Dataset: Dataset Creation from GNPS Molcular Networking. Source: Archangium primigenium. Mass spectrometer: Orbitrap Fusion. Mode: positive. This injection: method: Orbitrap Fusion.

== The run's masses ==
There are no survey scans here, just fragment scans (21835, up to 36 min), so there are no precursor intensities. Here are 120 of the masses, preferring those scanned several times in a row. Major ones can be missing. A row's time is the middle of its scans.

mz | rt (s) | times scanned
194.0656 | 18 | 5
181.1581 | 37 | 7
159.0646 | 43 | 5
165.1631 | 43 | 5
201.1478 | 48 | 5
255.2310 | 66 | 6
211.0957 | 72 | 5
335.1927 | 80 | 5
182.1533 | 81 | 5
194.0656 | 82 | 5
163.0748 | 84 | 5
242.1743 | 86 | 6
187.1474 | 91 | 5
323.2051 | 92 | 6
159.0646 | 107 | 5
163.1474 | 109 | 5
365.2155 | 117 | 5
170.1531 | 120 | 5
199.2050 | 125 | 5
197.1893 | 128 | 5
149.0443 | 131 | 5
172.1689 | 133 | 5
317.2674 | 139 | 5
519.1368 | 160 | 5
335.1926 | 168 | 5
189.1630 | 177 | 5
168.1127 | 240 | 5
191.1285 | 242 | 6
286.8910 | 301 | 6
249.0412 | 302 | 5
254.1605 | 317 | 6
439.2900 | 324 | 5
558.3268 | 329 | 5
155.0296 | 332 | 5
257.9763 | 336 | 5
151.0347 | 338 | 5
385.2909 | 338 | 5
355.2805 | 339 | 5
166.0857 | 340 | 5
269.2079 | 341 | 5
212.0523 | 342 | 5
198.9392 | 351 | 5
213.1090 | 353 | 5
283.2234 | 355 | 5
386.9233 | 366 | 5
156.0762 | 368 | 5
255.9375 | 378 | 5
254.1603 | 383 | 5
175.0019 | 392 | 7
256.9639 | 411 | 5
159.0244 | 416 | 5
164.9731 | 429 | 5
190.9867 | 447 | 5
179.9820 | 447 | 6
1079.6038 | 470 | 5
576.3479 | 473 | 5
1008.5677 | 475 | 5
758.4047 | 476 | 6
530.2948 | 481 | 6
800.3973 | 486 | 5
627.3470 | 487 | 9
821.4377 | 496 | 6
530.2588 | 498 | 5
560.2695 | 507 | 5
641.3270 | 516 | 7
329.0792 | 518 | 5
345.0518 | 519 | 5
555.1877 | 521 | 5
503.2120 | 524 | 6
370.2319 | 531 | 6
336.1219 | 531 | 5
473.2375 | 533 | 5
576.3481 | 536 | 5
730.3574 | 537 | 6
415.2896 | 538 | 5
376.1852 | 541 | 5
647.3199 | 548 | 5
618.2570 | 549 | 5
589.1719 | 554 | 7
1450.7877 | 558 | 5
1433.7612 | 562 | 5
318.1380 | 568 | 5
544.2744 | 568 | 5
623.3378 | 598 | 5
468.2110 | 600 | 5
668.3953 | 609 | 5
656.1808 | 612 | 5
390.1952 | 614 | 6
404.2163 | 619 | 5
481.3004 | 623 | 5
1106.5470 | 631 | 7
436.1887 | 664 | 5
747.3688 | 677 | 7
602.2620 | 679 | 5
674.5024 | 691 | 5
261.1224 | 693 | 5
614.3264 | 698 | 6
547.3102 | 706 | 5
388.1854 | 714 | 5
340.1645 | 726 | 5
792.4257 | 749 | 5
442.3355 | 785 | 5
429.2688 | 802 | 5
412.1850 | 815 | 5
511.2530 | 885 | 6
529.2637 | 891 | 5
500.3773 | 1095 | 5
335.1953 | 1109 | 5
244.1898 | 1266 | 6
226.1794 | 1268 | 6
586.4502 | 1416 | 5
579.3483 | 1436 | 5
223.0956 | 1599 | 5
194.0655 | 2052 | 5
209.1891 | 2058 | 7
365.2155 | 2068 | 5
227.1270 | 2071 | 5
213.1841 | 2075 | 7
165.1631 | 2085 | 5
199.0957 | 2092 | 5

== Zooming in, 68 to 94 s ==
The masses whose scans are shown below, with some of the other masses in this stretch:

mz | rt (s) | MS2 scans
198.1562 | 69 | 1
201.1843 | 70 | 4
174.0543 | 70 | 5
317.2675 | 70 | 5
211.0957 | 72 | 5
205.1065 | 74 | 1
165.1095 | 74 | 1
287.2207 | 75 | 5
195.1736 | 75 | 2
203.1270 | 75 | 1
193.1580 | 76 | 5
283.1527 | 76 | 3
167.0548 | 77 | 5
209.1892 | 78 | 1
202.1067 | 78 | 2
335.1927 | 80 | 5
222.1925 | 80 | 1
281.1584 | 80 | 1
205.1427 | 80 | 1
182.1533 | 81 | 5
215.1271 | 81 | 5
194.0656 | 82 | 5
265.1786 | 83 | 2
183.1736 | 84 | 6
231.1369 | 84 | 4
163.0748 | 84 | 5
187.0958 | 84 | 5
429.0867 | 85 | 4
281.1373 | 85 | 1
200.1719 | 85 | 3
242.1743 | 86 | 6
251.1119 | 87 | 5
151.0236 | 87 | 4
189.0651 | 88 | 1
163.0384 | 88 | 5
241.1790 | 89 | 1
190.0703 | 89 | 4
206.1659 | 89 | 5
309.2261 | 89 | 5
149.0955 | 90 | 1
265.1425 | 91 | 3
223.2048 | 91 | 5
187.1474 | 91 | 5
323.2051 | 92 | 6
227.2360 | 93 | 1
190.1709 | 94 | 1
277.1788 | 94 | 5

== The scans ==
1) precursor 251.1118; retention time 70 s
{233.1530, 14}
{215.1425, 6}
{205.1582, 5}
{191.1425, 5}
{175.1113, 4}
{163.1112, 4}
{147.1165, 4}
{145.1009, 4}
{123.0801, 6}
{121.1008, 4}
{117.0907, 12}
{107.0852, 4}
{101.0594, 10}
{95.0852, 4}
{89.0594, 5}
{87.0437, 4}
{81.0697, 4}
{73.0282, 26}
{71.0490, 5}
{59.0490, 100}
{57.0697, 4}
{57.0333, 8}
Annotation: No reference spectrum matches. Tentative formulas, best first: C10H19O7+ 0.58. The first would be C10H18O7 as [M+H]+. By mass alone: 117.0907 C6H13O2+, 101.0594 C5H9O2+, 73.0282 C3H5O2+, 59.0490 C3H7O+, 57.0333 C3H5O+.

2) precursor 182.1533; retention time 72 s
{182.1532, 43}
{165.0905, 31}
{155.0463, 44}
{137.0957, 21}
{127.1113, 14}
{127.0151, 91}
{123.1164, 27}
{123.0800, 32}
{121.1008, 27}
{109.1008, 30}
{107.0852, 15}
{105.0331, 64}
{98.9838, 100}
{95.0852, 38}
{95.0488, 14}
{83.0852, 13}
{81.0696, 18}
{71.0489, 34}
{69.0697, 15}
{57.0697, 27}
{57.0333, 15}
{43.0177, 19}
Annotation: C11H20NO+; most likely C11H16O as [M+NH4]+. No structure assigned. Confidence 0.87.

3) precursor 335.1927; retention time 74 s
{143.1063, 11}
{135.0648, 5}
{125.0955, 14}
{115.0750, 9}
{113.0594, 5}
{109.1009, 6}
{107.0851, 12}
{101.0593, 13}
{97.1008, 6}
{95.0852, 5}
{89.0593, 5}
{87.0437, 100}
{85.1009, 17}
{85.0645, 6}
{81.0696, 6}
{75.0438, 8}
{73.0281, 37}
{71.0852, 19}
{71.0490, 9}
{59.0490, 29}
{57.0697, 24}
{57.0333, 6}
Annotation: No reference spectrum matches. No confident formula. By mass alone: 87.0437 C4H7O2+, 73.0281 C3H5O2+, 71.0852 C5H11+, 59.0490 C3H7O+, 57.0697 C4H9+.

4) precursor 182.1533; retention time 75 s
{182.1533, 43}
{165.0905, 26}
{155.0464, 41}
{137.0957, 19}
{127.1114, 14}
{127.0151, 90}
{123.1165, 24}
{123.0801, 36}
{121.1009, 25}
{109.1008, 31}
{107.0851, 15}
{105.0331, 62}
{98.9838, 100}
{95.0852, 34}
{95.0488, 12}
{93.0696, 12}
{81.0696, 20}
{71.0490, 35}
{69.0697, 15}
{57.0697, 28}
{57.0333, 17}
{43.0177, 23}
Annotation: C11H20NO+; most likely C11H16O as [M+NH4]+. No structure assigned. Confidence 0.87.

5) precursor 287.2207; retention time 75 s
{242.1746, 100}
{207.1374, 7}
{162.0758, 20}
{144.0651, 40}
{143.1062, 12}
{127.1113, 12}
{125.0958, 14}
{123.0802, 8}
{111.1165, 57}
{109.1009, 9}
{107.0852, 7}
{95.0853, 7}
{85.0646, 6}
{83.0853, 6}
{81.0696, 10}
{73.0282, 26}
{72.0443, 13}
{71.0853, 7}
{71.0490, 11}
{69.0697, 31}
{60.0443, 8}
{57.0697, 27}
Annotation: Ion formula probably C16H31O4+. The call may need more than this one scan. Confidence 0.72.

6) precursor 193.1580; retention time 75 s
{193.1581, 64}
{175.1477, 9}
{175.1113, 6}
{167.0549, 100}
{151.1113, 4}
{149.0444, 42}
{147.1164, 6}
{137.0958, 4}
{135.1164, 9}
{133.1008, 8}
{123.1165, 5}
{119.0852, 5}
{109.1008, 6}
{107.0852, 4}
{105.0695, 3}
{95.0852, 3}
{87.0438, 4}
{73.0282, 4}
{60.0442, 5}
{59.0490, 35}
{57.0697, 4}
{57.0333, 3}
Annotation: C13H21O+; most likely C13H20O as [M+H]+. No structure assigned. Much of the strong signal is not assigned to this ion.

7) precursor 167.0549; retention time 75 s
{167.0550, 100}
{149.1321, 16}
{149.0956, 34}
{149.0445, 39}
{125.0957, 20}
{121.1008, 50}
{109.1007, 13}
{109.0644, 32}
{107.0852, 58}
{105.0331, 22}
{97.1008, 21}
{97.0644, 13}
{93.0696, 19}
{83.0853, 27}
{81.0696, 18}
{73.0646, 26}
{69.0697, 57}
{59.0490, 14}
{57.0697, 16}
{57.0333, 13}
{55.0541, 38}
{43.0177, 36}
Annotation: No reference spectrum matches. No confident formula. Neutral losses: H2O to 149.0445. By mass alone: 97.0644 C6H9O+, 59.0490 C3H7O+, 57.0333 C3H5O+, 43.0177 C2H3O+.

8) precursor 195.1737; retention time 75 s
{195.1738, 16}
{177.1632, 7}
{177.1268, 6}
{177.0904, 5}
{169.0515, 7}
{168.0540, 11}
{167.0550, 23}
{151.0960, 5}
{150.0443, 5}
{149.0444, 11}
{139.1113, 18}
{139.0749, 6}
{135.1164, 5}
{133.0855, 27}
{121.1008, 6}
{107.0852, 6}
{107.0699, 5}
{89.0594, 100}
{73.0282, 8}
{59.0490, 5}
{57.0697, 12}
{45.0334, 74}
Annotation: C13H23O+; most likely C13H22O as [M+H]+. No structure assigned.

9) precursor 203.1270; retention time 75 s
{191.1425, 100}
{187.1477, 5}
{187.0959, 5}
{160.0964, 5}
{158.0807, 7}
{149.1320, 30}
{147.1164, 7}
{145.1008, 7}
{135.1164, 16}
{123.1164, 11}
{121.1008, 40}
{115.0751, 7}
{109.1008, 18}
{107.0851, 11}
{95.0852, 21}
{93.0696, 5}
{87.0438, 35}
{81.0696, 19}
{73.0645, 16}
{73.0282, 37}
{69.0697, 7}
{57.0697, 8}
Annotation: C10H19O4+; most likely C10H18O4 as [M+H]+. No structure assigned. Confidence 0.86.

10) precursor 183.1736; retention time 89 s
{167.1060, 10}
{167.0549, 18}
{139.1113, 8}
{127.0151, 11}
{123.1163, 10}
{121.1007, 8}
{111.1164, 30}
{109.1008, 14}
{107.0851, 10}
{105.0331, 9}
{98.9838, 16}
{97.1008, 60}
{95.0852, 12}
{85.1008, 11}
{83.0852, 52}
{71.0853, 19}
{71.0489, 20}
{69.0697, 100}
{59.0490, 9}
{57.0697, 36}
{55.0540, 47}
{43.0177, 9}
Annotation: C12H23O+; most likely C12H22O as [M+H]+. No structure assigned. Confidence 0.85.

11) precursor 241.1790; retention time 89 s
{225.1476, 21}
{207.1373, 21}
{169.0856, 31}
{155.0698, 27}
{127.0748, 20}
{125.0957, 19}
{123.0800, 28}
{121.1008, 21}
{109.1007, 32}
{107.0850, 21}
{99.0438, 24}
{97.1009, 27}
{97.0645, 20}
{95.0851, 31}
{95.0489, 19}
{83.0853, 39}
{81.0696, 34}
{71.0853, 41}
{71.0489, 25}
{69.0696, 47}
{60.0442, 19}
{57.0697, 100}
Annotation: Composition C14H25O3+; not identified further. Confidence 1.00.

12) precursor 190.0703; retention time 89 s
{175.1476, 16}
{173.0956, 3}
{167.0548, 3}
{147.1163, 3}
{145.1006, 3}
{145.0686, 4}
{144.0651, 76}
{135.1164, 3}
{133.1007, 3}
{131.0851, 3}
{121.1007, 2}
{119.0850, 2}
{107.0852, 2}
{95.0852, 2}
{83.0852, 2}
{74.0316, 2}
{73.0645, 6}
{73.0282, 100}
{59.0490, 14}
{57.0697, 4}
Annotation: C7H12NO5+; most likely C7H11NO5 as [M+H]+. No structure assigned. Confidence 0.95. Class: Carboxylic acids and derivatives.

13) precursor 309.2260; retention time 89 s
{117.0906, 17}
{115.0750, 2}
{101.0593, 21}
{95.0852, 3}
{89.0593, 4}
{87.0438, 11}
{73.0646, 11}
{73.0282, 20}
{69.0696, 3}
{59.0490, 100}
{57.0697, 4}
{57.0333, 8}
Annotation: C15H33O6+; most likely C15H32O6 as [M+H]+. No structure assigned. Confidence 0.99. Class: Organooxygen compounds.

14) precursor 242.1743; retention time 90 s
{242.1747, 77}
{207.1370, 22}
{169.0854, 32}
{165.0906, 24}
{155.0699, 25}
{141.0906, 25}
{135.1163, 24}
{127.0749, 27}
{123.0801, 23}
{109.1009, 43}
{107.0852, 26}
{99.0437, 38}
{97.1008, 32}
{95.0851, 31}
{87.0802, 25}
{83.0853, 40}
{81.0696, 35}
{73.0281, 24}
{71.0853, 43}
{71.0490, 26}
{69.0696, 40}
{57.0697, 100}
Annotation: Composition C13H24NO3+; not identified further. Confidence 0.98.

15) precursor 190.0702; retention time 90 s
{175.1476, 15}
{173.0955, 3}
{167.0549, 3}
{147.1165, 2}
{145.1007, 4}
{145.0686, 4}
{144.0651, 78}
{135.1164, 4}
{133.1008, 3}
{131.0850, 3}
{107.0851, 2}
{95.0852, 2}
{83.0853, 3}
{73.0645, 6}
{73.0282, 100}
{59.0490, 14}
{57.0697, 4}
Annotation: C7H12NO5+; most likely C7H11NO5 as [M+H]+. No structure assigned. Confidence 0.95. Class: Carboxylic acids and derivatives.

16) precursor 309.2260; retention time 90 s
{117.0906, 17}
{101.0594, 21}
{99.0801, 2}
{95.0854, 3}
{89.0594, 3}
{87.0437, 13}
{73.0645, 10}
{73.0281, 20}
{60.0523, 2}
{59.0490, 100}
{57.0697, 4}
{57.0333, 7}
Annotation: C15H33O6+; most likely C15H32O6 as [M+H]+. No structure assigned. Confidence 0.99. Class: Organooxygen compounds.

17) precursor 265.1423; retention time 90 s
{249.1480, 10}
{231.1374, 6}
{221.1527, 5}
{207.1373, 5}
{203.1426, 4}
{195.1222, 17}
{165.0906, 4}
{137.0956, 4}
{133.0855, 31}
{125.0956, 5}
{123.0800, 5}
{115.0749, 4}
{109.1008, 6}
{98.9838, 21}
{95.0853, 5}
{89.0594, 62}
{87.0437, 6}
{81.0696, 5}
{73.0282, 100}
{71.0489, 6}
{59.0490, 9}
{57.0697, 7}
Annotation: Composition C15H21O4+; not identified further. Confidence 0.99.

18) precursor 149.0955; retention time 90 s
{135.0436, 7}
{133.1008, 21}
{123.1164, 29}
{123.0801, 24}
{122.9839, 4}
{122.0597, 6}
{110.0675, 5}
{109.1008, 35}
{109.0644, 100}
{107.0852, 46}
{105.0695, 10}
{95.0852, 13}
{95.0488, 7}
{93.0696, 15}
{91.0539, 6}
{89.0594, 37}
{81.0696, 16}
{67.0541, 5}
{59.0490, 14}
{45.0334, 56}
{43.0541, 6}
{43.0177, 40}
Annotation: Composition C10H13O+; not identified further. Confidence 1.00.

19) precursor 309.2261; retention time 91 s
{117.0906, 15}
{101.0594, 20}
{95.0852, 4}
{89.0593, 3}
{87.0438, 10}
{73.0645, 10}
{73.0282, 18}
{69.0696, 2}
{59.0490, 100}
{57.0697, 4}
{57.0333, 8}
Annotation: C15H33O6+; most likely C15H32O6 as [M+H]+. No structure assigned. Confidence 0.99.

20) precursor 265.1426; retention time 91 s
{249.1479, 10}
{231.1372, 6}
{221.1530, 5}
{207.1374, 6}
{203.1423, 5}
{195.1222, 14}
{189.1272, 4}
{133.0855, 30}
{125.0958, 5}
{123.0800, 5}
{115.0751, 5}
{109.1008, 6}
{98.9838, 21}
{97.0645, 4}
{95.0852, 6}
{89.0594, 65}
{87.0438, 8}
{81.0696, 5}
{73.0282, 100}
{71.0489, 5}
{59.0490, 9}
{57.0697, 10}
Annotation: Composition C15H21O4+; not identified further. Confidence 0.99.

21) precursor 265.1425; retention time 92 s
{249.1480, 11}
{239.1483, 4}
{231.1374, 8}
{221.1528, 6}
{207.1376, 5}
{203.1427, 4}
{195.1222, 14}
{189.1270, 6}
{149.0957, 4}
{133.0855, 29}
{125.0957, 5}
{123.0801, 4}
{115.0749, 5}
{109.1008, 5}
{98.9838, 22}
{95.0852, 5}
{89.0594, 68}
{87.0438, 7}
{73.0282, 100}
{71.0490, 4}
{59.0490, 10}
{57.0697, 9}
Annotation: Composition C15H21O4+; not identified further. Confidence 0.99.

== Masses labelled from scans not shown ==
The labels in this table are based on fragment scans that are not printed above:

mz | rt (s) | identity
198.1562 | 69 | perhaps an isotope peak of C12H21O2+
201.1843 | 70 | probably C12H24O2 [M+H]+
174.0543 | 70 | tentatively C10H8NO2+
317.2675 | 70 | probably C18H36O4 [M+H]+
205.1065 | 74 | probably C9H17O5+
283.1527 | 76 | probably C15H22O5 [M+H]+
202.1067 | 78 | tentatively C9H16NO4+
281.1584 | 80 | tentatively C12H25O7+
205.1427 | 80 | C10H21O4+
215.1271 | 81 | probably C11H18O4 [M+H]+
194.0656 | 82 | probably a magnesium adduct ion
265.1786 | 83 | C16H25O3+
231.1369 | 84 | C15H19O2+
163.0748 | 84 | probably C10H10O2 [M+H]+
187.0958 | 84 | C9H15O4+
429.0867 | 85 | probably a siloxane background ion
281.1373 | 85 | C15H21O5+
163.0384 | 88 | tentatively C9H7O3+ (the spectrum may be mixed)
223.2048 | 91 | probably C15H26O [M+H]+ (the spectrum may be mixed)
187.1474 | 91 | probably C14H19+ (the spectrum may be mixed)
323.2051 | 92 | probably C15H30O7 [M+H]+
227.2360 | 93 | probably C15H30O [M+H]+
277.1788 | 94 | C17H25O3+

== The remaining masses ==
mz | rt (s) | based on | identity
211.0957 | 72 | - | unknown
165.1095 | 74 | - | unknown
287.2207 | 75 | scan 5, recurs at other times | tentatively C16H31O4+ (perhaps background, or a peak's tail)
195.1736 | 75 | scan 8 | probably C13H22O [M+H]+
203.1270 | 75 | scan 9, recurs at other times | probably C10H18O4 [M+H]+ (perhaps background, or a peak's tail)
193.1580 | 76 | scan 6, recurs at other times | probably C13H20O [M+H]+ (the spectrum may be mixed) (perhaps background, or a peak's tail)
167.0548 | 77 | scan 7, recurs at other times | unknown (perhaps background, or a peak's tail)
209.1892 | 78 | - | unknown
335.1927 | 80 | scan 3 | unknown
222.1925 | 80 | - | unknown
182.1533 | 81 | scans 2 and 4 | probably C11H16O [M+NH4]+
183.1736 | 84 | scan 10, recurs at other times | probably C12H22O [M+H]+ (perhaps background, or a peak's tail)
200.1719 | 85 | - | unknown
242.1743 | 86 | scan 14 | C13H24NO3+
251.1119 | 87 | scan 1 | unknown
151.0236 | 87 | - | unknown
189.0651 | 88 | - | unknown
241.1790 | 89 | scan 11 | C14H25O3+
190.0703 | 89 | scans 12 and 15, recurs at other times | probably C7H11NO5 [M+H]+ (perhaps background, or a peak's tail)
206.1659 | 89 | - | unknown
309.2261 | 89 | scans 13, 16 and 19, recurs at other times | probably C15H32O6 [M+H]+ (perhaps background, or a peak's tail)
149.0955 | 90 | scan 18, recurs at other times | C10H13O+ (perhaps background, or a peak's tail)
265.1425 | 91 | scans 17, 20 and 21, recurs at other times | C15H21O4+ (perhaps background, or a peak's tail)
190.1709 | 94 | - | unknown